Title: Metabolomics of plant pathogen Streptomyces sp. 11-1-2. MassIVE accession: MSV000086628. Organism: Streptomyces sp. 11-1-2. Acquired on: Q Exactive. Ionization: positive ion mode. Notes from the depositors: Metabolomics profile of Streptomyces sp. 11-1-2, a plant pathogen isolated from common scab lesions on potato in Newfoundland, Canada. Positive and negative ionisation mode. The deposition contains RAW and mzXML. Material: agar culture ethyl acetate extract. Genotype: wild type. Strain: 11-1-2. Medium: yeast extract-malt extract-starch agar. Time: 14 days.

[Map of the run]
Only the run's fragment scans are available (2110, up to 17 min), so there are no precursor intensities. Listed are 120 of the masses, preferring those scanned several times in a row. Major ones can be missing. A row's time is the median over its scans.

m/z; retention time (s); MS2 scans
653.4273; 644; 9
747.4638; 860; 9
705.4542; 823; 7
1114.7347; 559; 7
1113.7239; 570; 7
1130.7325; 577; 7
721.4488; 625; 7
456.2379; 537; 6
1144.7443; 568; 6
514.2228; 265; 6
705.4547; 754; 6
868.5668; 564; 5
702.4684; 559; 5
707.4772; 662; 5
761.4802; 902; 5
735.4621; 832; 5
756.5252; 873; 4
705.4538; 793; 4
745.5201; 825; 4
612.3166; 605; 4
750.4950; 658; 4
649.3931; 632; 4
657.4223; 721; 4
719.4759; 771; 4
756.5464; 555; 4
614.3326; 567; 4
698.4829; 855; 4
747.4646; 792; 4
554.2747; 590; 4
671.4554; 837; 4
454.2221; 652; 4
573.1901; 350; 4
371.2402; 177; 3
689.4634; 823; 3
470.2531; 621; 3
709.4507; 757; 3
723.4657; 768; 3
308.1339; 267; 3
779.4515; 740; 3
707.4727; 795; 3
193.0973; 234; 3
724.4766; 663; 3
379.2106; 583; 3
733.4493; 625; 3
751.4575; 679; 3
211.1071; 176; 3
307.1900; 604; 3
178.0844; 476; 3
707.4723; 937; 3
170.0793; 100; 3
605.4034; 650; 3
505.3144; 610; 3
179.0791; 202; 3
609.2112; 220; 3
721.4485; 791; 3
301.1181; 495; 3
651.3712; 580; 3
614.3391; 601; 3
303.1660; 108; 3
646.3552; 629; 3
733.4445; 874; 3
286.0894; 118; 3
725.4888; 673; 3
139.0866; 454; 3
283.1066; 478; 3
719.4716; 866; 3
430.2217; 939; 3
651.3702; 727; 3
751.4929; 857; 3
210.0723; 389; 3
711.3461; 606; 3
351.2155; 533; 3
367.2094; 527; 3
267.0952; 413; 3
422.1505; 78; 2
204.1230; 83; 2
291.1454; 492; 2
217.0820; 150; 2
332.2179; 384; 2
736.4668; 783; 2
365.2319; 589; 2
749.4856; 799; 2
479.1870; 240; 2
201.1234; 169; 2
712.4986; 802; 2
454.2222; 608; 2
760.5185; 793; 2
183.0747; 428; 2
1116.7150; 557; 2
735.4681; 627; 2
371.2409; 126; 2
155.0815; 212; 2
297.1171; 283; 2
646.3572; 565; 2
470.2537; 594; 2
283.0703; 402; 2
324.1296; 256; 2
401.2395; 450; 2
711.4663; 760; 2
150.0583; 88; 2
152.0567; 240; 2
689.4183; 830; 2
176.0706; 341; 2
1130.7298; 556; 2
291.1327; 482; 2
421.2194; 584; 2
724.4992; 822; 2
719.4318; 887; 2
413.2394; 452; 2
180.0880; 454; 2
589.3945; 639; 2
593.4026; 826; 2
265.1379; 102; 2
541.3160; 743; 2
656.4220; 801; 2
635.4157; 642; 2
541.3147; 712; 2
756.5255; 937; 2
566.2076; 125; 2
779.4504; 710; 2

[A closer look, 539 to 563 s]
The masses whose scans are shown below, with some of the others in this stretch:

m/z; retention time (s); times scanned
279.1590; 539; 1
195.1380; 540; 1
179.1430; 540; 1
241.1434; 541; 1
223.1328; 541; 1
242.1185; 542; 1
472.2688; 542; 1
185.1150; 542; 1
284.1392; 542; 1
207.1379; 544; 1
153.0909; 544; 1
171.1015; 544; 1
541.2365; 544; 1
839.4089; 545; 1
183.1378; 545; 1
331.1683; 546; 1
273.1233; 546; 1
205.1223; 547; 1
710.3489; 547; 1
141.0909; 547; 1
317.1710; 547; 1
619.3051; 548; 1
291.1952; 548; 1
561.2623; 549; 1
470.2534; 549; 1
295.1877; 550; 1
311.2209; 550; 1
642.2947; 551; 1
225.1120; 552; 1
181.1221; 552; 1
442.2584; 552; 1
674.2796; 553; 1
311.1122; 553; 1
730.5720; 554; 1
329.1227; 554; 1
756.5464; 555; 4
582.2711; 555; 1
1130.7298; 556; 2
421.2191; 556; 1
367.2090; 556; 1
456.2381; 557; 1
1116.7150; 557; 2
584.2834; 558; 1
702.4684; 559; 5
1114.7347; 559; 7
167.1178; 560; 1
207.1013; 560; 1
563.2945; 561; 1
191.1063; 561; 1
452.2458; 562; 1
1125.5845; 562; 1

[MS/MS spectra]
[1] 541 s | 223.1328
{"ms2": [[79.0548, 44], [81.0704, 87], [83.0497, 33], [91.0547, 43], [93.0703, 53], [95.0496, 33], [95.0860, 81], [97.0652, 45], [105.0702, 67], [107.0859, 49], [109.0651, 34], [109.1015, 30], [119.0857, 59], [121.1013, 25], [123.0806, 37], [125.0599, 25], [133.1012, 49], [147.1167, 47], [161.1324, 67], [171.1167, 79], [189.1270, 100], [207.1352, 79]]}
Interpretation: Composition C13H19O3+; not identified further. Confidence 0.99.
Assigned peaks: 79.0548 C6H7+; 81.0704 C6H9+; 83.0497 C5H7O+; 91.0547 C7H7+; 93.0703 C7H9+; 95.0496 C6H7O+; 95.0860 C7H11+; 97.0652 C6H9O+; 105.0702 C8H9+; 107.0859 C8H11+; 109.0651 C7H9O+; 109.1015 C8H13+; 119.0857 C9H11+; 121.1013 C9H13+; 123.0806 C8H11O+; 125.0599 C7H9O2+; 133.1012 C10H13+; 147.1167 C11H15+; 161.1324 C12H17+

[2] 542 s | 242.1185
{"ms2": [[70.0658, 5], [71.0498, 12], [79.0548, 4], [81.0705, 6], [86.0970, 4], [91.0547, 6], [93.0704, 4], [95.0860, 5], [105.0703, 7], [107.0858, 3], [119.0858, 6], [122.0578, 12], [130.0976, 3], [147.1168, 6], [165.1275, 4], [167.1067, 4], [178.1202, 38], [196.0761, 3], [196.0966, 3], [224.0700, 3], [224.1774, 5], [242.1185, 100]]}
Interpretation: By mass alone: 165.1275 C11H17O+, 147.1168 C11H15+, 119.0858 C9H11+, 107.0858 C8H11+, 105.0703 C8H9+, 95.0860 C7H11+, 93.0704 C7H9+, 91.0547 C7H7+, 86.0970 C5H12N+, 81.0705 C6H9+, 79.0548 C6H7+. Often a marker: 91.0547 (benzyl or tropylium); isomers are possible. Formula: undetermined. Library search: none.

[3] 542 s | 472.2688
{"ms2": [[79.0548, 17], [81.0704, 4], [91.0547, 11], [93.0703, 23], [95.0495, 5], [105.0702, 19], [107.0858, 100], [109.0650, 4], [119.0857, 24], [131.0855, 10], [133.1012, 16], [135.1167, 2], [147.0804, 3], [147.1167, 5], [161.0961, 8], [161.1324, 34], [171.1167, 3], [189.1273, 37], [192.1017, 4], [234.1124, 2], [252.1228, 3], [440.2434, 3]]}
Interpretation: Ranked ion formulas (unconfirmed): C27H38NO6+, score 0.79. Under C27H38NO6+: fragment formulas: 189.1273 C13H17O+, 161.1324 C12H17+, 161.0961 C11H13O+, 147.1167 C11H15+, 133.1012 C10H13+, 131.0855 C10H11+, 119.0857 C9H11+, 107.0858 C8H11+, 105.0702 C8H9+, 95.0495 C6H7O+, 93.0703 C7H9+, 91.0547 C7H7+, 79.0548 C6H7+. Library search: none.

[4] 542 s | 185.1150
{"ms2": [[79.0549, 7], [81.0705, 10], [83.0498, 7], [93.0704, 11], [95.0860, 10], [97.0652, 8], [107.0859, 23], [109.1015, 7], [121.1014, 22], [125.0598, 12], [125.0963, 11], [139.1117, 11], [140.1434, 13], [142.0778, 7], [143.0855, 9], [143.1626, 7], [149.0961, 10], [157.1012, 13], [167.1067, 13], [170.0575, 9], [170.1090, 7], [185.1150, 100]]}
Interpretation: By mass alone: 125.0598 C7H9O2+. Formula: undetermined. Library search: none.

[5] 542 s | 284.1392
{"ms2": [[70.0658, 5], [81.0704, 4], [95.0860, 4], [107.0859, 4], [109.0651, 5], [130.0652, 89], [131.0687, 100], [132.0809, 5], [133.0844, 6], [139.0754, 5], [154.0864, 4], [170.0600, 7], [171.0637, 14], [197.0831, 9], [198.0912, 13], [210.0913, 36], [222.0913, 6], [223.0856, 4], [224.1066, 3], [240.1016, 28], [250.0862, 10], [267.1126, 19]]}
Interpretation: C16H18N3O2+; most likely C16H17N3O2 as [M+H]+. No structure assigned. Confidence 0.84.
Assigned peaks: 70.0658 C4H8N+; 81.0704 C6H9+; 109.0651 C7H9O+; 130.0652 C9H8N+; 132.0809 C9H10N+; 139.0754 C8H11O2+; 154.0864 C8H12NO2+; 170.0600 C11H8NO+; 198.0912 C13H12NO+; 210.0913 C14H12NO+; 222.0913 C15H12NO+; 240.1016 C15H14NO2+; 267.1126 C16H15N2O2+
Chance of each structure for C16H17N3O2 [M+H]+: 2-Amino-N-furan-2-ylmethyl-3-(1H-indol-3-yl)-propionamide, NC(Cc1c[nH]c2ccccc12)C(=O)NCc1ccco1, p=15%; cyclo(L-Trp-L-Pro), O=C1NC(Cc2c[nH]c3ccccc23)C(=O)N2CCCC12, p=7%; other, p=78%

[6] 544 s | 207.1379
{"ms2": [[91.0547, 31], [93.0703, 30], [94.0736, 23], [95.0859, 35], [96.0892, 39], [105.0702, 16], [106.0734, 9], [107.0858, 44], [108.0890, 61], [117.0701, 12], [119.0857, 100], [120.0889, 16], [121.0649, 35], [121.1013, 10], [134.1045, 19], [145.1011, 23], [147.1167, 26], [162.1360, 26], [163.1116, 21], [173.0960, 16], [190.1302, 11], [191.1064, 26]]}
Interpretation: C13H19O2+; most likely C13H18O2 as [M+H]+. No structure assigned. Confidence 0.82.
Assigned peaks: 91.0547 C7H7+; 93.0703 C7H9+; 95.0859 C7H11+; 105.0702 C8H9+; 107.0858 C8H11+; 117.0701 C9H9+; 119.0857 C9H11+; 121.0649 C8H9O+; 121.1013 C9H13+; 145.1011 C11H13+; 147.1167 C11H15+; 163.1116 C11H15O+; 173.0960 C12H13O+; 191.1064 C12H15O2+

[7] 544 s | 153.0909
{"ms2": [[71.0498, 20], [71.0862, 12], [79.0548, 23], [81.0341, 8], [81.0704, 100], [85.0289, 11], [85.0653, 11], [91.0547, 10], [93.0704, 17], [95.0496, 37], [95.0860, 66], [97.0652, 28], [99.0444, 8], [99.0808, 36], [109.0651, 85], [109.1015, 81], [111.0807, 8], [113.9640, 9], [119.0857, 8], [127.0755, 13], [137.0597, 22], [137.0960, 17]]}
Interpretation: Composition C9H13O2+; not identified further. Confidence 1.00.
Assigned peaks: 71.0498 C4H7O+; 71.0862 C5H11+; 79.0548 C6H7+; 81.0341 C5H5O+; 81.0704 C6H9+; 85.0289 C4H5O2+; 85.0653 C5H9O+; 91.0547 C7H7+; 93.0704 C7H9+; 95.0496 C6H7O+; 95.0860 C7H11+; 97.0652 C6H9O+; 99.0444 C5H7O2+; 99.0808 C6H11O+; 109.0651 C7H9O+; 109.1015 C8H13+; 111.0807 C7H11O+; 127.0755 C7H11O2+; 137.0597 C8H9O2+

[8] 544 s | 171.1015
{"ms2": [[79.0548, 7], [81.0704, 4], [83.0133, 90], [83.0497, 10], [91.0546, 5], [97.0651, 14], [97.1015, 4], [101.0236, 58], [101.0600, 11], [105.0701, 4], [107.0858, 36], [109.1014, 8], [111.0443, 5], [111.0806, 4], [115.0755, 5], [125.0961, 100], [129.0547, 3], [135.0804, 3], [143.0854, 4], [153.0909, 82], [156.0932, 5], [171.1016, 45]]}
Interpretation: Composition C9H15O3+; not identified further. Confidence 1.00.
Assigned peaks: 79.0548 C6H7+; 83.0133 C4H3O2+; 83.0497 C5H7O+; 91.0546 C7H7+; 97.0651 C6H9O+; 97.1015 C7H13+; 101.0236 C4H5O3+; 101.0600 C5H9O2+; 105.0701 C8H9+; 107.0858 C8H11+; 109.1014 C8H13+; 111.0443 C6H7O2+; 115.0755 C6H11O2+; 125.0961 C8H13O+; 153.0909 C9H13O2+; 171.1016 precursor

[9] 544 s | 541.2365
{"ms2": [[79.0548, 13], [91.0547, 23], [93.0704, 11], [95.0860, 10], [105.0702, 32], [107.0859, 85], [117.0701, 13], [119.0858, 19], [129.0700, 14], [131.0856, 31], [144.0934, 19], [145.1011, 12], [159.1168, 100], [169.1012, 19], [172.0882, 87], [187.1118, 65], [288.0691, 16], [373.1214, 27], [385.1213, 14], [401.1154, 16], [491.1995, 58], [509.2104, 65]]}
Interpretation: Ion formula probably C29H37N2O6S+. Confidence 0.64.
Assigned peaks: 79.0548 C6H7+; 91.0547 C7H7+; 93.0704 C7H9+; 95.0860 C7H11+; 105.0702 C8H9+; 107.0859 C8H11+; 117.0701 C9H9+; 119.0858 C9H11+; 129.0700 C10H9+; 131.0856 C10H11+; 144.0934 C11H12+•; 145.1011 C11H13+; 159.1168 C12H15+; 169.1012 C13H13+; 172.0882 C12H12O+•; 187.1118 C13H15O+; 288.0691 C15H14NO3S+; 373.1214 C19H21N2O4S+; 385.1213 C20H21N2O4S+; 491.1995 C28H31N2O4S+; 509.2104 C28H33N2O5S+

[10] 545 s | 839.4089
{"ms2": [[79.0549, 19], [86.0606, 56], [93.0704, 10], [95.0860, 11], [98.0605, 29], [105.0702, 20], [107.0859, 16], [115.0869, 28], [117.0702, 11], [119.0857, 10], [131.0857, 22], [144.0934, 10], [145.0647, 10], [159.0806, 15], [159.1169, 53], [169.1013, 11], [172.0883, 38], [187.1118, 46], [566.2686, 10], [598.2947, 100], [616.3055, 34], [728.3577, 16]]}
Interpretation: By mass alone: 169.1013 C13H13+, 159.1169 C12H15+, 145.0647 C10H9O+, 131.0857 C10H11+, 119.0857 C9H11+, 117.0702 C9H9+, 115.0869 C5H11N2O+, 107.0859 C8H11+, 105.0702 C8H9+, 98.0605 C5H8NO+, 95.0860 C7H11+, 93.0704 C7H9+, 86.0606 C4H8NO+. Formula: undetermined. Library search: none.

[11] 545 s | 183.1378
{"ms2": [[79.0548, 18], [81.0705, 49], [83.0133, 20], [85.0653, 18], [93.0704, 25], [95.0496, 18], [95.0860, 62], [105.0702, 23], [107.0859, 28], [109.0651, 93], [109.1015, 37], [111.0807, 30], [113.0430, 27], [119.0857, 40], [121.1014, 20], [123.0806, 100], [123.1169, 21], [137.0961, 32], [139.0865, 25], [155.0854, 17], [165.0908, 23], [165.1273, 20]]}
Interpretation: Composition C11H19O2+; not identified further. Confidence 0.99.
Assigned peaks: 79.0548 C6H7+; 81.0705 C6H9+; 83.0133 C4H3O2+; 85.0653 C5H9O+; 93.0704 C7H9+; 95.0496 C6H7O+; 95.0860 C7H11+; 105.0702 C8H9+; 107.0859 C8H11+; 109.0651 C7H9O+; 109.1015 C8H13+; 111.0807 C7H11O+; 119.0857 C9H11+; 121.1014 C9H13+; 123.0806 C8H11O+; 123.1169 C9H15+; 137.0961 C9H13O+; 165.1273 C11H17O+

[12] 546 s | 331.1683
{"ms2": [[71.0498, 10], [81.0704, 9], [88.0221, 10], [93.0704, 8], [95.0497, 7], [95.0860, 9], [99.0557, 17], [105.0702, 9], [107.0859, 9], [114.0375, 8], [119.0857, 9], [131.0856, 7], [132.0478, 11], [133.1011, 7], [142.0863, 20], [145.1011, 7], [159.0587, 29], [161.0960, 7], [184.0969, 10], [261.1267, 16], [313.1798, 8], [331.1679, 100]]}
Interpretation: Ranked ion formulas (unconfirmed): C15H27N2O4S+, score 0.50. If right, neutral C15H26N2O4S, [M+H]+. Under C15H27N2O4S+: peaks explained: 261.1267 C11H21N2O3S+, 184.0969 C9H14NO3+, 161.0960 C11H13O+, 159.0587 C6H11N2OS+, 145.1011 C11H13+, 142.0863 C7H12NO2+, 133.1011 C10H13+, 132.0478 C5H10NOS+, 131.0856 C10H11+, 119.0857 C9H11+, 114.0375 C5H8NS+, 107.0859 C8H11+, 105.0702 C8H9+, 99.0557 C4H7N2O+, 95.0860 C7H11+, 95.0497 C6H7O+, 93.0704 C7H9+, 88.0221 C3H6NS+, 81.0704 C6H9+, 71.0498 C4H7O+. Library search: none.

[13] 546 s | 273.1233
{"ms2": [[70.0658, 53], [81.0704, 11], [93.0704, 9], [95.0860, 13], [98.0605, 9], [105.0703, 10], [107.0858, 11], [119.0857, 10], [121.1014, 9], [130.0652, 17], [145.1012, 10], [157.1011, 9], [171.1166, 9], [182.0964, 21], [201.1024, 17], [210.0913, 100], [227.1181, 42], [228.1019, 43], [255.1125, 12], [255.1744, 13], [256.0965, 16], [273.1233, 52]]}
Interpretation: C15H17N2O3+; most likely C15H16N2O3 as [M+H]+. No structure assigned. Confidence 0.90.
Assigned peaks: 70.0658 C4H8N+; 81.0704 C6H9+; 93.0704 C7H9+; 95.0860 C7H11+; 98.0605 C5H8NO+; 105.0703 C8H9+; 107.0858 C8H11+; 119.0857 C9H11+; 121.1014 C9H13+; 130.0652 C9H8N+; 145.1012 C11H13+; 157.1011 C12H13+; 171.1166 C13H15+; 182.0964 C13H12N+; 201.1024 C12H13N2O+; 210.0913 C14H12NO+; 227.1181 C14H15N2O+; 228.1019 C14H14NO2+; 255.1125 C15H15N2O2+; 256.0965 C15H14NO3+; 273.1233 precursor

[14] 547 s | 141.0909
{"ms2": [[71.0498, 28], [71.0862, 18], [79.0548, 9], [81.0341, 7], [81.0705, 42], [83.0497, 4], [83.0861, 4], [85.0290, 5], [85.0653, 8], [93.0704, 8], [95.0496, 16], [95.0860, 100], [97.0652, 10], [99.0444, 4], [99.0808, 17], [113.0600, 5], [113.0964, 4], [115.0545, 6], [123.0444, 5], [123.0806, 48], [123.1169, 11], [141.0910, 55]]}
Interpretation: Composition C8H13O2+; not identified further. Confidence 1.00.
Assigned peaks: 71.0498 C4H7O+; 71.0862 C5H11+; 79.0548 C6H7+; 81.0341 C5H5O+; 81.0705 C6H9+; 83.0497 C5H7O+; 85.0290 C4H5O2+; 85.0653 C5H9O+; 93.0704 C7H9+; 95.0496 C6H7O+; 95.0860 C7H11+; 97.0652 C6H9O+; 99.0444 C5H7O2+; 99.0808 C6H11O+; 113.0600 C6H9O2+; 113.0964 C7H13O+; 123.0806 C8H11O+; 141.0910 precursor
Chance of each structure for C8H14O3 [M+H-H2O]+: 4-keto-n-caprylic acid, CCCCC(=O)CCC(=O)O, p=10%; other, p=90%

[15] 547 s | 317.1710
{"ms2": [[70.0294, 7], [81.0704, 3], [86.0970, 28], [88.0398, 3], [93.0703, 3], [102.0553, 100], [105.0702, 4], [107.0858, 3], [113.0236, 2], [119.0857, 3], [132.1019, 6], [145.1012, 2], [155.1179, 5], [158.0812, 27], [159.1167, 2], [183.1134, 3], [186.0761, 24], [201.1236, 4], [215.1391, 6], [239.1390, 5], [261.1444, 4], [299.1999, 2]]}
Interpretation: Formula only (level 4): C14H24N2O6, [M+H]+.
Assigned peaks: 70.0294 C3H4NO+; 86.0970 C5H12N+; 102.0553 C4H8NO2+; 132.1019 C6H14NO2+; 155.1179 C8H15N2O+; 158.0812 C7H12NO3+; 186.0761 C8H12NO4+; 215.1391 C10H19N2O3+; 239.1390 C12H19N2O3+; 261.1444 C11H21N2O5+

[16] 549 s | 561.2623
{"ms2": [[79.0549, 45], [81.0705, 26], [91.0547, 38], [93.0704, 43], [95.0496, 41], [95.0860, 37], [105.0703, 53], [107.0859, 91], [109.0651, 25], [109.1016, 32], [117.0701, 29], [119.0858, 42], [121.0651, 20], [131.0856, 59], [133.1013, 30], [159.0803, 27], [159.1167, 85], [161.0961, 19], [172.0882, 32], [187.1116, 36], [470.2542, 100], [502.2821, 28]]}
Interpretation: By mass alone: 159.1167 C12H15+, 159.0803 C11H11O+, 133.1013 C10H13+, 131.0856 C10H11+, 121.0651 C8H9O+, 119.0858 C9H11+, 117.0701 C9H9+, 109.1016 C8H13+, 109.0651 C7H9O+, 107.0859 C8H11+, 105.0703 C8H9+, 95.0860 C7H11+, 95.0496 C6H7O+, 93.0704 C7H9+, 91.0547 C7H7+, 81.0705 C6H9+. Often a marker: 91.0547 (benzyl or tropylium); isomers are possible. Ranked ion formulas (unconfirmed): C29H41N2O7S+, score 0.40. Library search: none.

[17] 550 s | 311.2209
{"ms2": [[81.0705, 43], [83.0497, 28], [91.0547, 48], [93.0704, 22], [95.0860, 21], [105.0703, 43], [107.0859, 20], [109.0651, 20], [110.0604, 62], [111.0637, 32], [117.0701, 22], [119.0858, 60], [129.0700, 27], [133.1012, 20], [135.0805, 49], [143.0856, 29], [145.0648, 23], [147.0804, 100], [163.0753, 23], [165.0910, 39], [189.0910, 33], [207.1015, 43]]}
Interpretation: By mass alone: 135.0805 C9H11O+, 133.1012 C10H13+, 119.0858 C9H11+, 110.0604 C6H8NO+, 109.0651 C7H9O+, 107.0859 C8H11+, 105.0703 C8H9+, 95.0860 C7H11+, 93.0704 C7H9+, 91.0547 C7H7+, 83.0497 C5H7O+, 81.0705 C6H9+. Often a marker: 91.0547 (benzyl or tropylium); isomers are possible. Formula: undetermined. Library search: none.

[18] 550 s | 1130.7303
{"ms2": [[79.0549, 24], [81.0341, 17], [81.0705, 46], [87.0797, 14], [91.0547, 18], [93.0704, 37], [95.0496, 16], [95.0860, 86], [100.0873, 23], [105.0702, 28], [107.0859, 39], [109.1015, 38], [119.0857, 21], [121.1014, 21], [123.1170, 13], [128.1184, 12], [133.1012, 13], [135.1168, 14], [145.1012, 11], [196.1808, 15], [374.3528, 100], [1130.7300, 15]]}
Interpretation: Composition C58H104N3O18+; not identified further. Confidence 0.98. Class: Macrolides and analogues.
Assigned peaks: 79.0549 C6H7+; 81.0341 C5H5O+; 81.0705 C6H9+; 91.0547 C7H7+; 93.0704 C7H9+; 95.0496 C6H7O+; 95.0860 C7H11+; 100.0873 C4H10N3+; 105.0702 C8H9+; 107.0859 C8H11+; 109.1015 C8H13+; 119.0857 C9H11+; 121.1014 C9H13+; 123.1170 C9H15+; 128.1184 C6H14N3+; 133.1012 C10H13+; 135.1168 C10H15+; 145.1012 C11H13+; 196.1808 C11H22N3+; 374.3528 C24H44N3+; 1130.7300 precursor

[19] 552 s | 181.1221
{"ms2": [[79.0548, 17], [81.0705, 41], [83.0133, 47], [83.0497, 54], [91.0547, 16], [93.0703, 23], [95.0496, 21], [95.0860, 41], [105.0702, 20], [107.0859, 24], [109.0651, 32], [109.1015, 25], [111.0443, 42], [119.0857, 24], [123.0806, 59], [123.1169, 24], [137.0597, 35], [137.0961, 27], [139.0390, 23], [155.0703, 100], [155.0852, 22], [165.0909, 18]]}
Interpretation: Composition C11H17O2+; not identified further. Confidence 0.99.
Assigned peaks: 79.0548 C6H7+; 81.0705 C6H9+; 83.0133 C4H3O2+; 83.0497 C5H7O+; 91.0547 C7H7+; 93.0703 C7H9+; 95.0496 C6H7O+; 95.0860 C7H11+; 105.0702 C8H9+; 107.0859 C8H11+; 109.0651 C7H9O+; 109.1015 C8H13+; 111.0443 C6H7O2+; 119.0857 C9H11+; 123.0806 C8H11O+; 123.1169 C9H15+; 137.0597 C8H9O2+; 137.0961 C9H13O+; 165.0909 C10H13O2+

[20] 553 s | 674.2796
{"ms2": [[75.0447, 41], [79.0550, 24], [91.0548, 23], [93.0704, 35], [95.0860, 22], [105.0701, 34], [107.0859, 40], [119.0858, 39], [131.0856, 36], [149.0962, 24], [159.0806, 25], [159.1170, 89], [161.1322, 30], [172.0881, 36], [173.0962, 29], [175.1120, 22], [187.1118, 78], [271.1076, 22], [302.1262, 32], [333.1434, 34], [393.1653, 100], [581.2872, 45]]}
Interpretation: By mass alone: 159.1170 C12H15+, 149.0962 C10H13O+, 131.0856 C10H11+, 119.0858 C9H11+, 107.0859 C8H11+, 105.0701 C8H9+, 95.0860 C7H11+, 93.0704 C7H9+, 91.0548 C7H7+. Often a marker: 91.0548 (benzyl or tropylium); isomers are possible. Formula: undetermined. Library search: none.

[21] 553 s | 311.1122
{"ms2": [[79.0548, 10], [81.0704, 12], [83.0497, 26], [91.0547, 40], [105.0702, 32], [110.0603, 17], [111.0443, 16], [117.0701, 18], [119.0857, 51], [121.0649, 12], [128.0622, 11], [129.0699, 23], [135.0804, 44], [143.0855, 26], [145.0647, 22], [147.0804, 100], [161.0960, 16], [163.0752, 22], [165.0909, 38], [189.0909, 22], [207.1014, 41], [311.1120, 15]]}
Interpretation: C15H19O7+; most likely C15H18O7 as [M+H]+. No structure assigned. Confidence 0.84.
Assigned peaks: 79.0548 C6H7+; 81.0704 C6H9+; 83.0497 C5H7O+; 91.0547 C7H7+; 105.0702 C8H9+; 111.0443 C6H7O2+; 117.0701 C9H9+; 119.0857 C9H11+; 121.0649 C8H9O+; 128.0622 C10H8+•; 129.0699 C10H9+; 135.0804 C9H11O+; 143.0855 C11H11+; 145.0647 C10H9O+; 147.0804 C10H11O+; 161.0960 C11H13O+; 163.0752 C10H11O2+; 165.0909 C10H13O2+; 189.0909 C12H13O2+; 207.1014 C12H15O3+; 311.1120 precursor

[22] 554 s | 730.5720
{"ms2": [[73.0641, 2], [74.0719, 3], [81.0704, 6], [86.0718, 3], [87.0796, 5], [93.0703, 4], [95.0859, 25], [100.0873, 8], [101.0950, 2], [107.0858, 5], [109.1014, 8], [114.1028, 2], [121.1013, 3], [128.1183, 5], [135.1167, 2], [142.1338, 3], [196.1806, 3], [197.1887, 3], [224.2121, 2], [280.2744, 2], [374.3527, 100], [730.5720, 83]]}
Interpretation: By mass alone: 109.1014 C8H13+, 100.0873 C4H10N3+, 95.0859 C7H11+, 81.0704 C6H9+. Formula: undetermined. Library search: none.

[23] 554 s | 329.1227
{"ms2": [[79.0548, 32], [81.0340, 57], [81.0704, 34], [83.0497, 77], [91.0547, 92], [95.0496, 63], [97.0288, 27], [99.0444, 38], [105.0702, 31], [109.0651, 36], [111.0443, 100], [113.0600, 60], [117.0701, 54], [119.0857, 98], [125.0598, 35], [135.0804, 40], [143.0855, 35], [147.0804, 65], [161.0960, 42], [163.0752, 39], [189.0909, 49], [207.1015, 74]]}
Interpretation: C15H21O8+; most likely C15H20O8 as [M+H]+. No structure assigned. Confidence 0.91.
Assigned peaks: 79.0548 C6H7+; 81.0340 C5H5O+; 81.0704 C6H9+; 83.0497 C5H7O+; 91.0547 C7H7+; 95.0496 C6H7O+; 97.0288 C5H5O2+; 99.0444 C5H7O2+; 105.0702 C8H9+; 109.0651 C7H9O+; 111.0443 C6H7O2+; 113.0600 C6H9O2+; 117.0701 C9H9+; 119.0857 C9H11+; 125.0598 C7H9O2+; 135.0804 C9H11O+; 143.0855 C11H11+; 147.0804 C10H11O+; 161.0960 C11H13O+; 163.0752 C10H11O2+; 189.0909 C12H13O2+; 207.1015 C12H15O3+

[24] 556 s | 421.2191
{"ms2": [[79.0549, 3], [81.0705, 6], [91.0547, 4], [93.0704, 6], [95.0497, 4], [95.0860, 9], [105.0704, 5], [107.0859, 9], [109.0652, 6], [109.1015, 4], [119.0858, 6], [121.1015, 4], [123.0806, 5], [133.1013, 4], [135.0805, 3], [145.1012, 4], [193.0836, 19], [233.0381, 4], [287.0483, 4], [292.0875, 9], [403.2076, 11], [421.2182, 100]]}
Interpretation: By mass alone: 145.1012 C11H13+, 135.0805 C9H11O+, 133.1013 C10H13+, 123.0806 C8H11O+, 121.1015 C9H13+, 119.0858 C9H11+, 109.1015 C8H13+, 109.0652 C7H9O+, 107.0859 C8H11+, 105.0704 C8H9+, 95.0860 C7H11+, 95.0497 C6H7O+, 93.0704 C7H9+, 91.0547 C7H7+. Often a marker: 91.0547 (benzyl or tropylium); isomers are possible. Formula: undetermined. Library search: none.

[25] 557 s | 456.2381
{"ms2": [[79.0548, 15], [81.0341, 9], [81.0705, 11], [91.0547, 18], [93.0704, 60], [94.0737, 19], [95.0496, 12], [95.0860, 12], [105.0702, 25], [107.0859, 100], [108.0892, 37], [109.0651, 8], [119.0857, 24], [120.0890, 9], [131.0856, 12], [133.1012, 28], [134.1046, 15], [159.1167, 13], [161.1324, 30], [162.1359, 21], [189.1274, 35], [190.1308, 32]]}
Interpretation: Composition C26H34NO6+; not identified further. Confidence 0.97.
Assigned peaks: 79.0548 C6H7+; 81.0341 C5H5O+; 81.0705 C6H9+; 91.0547 C7H7+; 93.0704 C7H9+; 95.0496 C6H7O+; 95.0860 C7H11+; 105.0702 C8H9+; 107.0859 C8H11+; 109.0651 C7H9O+; 119.0857 C9H11+; 131.0856 C10H11+; 133.1012 C10H13+; 159.1167 C12H15+; 161.1324 C12H17+; 189.1274 C13H17O+

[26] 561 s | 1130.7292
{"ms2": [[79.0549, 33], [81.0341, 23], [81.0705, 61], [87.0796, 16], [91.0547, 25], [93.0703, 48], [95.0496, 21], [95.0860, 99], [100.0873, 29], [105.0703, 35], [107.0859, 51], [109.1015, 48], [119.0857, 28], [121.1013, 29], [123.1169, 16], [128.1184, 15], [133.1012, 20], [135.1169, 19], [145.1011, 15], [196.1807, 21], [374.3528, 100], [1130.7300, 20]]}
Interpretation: Composition C58H104N3O18+; not identified further. Confidence 0.98. Class: Macrolides and analogues.
Assigned peaks: 79.0549 C6H7+; 81.0341 C5H5O+; 81.0705 C6H9+; 91.0547 C7H7+; 93.0703 C7H9+; 95.0496 C6H7O+; 95.0860 C7H11+; 100.0873 C4H10N3+; 105.0703 C8H9+; 107.0859 C8H11+; 109.1015 C8H13+; 119.0857 C9H11+; 121.1013 C9H13+; 123.1169 C9H15+; 128.1184 C6H14N3+; 133.1012 C10H13+; 135.1169 C10H15+; 145.1011 C11H13+; 196.1807 C11H22N3+; 374.3528 C24H44N3+; 1130.7300 precursor

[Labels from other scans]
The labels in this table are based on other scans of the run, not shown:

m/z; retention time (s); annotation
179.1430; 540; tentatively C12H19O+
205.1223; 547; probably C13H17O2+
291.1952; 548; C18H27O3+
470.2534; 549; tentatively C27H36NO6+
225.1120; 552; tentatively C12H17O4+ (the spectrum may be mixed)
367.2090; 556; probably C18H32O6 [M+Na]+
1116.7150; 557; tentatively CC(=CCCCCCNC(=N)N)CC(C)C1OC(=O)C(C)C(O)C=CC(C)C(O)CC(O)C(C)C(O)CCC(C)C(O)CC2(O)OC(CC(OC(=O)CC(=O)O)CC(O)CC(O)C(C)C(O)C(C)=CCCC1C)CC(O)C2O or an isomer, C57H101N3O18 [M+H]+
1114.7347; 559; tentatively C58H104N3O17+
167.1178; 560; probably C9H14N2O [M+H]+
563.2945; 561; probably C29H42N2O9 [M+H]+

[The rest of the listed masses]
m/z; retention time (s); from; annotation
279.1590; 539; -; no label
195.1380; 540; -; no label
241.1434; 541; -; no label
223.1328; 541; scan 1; C13H19O3+
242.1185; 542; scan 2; no label
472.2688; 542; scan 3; no label
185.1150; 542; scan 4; no label
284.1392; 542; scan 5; probably C16H17N3O2 [M+H]+
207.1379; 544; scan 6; probably C13H18O2 [M+H]+
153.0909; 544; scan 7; C9H13O2+
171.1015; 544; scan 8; C9H15O3+
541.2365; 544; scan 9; tentatively C29H37N2O6S+
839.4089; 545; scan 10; no label
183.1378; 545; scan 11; C11H19O2+
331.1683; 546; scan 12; no label
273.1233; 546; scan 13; probably C15H16N2O3 [M+H]+
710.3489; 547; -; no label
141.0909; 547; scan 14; C8H13O2+
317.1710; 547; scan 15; probably C14H24N2O6 [M+H]+
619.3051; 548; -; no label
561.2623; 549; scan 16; no label
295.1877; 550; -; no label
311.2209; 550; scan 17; no label
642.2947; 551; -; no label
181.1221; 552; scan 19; C11H17O2+
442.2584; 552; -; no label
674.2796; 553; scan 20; no label
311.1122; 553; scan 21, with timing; probably [M+H-H2O]+ of the molecule that gives 329.1227 (C15H20O8)
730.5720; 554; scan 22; no label
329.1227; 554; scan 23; probably C15H20O8 [M+H]+
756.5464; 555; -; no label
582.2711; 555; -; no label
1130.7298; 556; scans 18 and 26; C58H104N3O18+
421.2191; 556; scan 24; no label
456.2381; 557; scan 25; C26H34NO6+
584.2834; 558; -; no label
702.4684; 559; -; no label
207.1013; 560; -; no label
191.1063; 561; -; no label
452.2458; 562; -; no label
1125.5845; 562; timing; probably [2M+H]+ of the molecule that gives 563.2945 (C29H42N2O9)

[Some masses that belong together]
- At 554 s, 2 masses probably come from one molecule, C15H20O8: 329.1227 [M+H]+ and 311.1122 [M+H-H2O]+.
- At 561 s, 2 masses probably come from one molecule, C29H42N2O9: 563.2945 [M+H]+ and 1125.5845 [2M+H]+.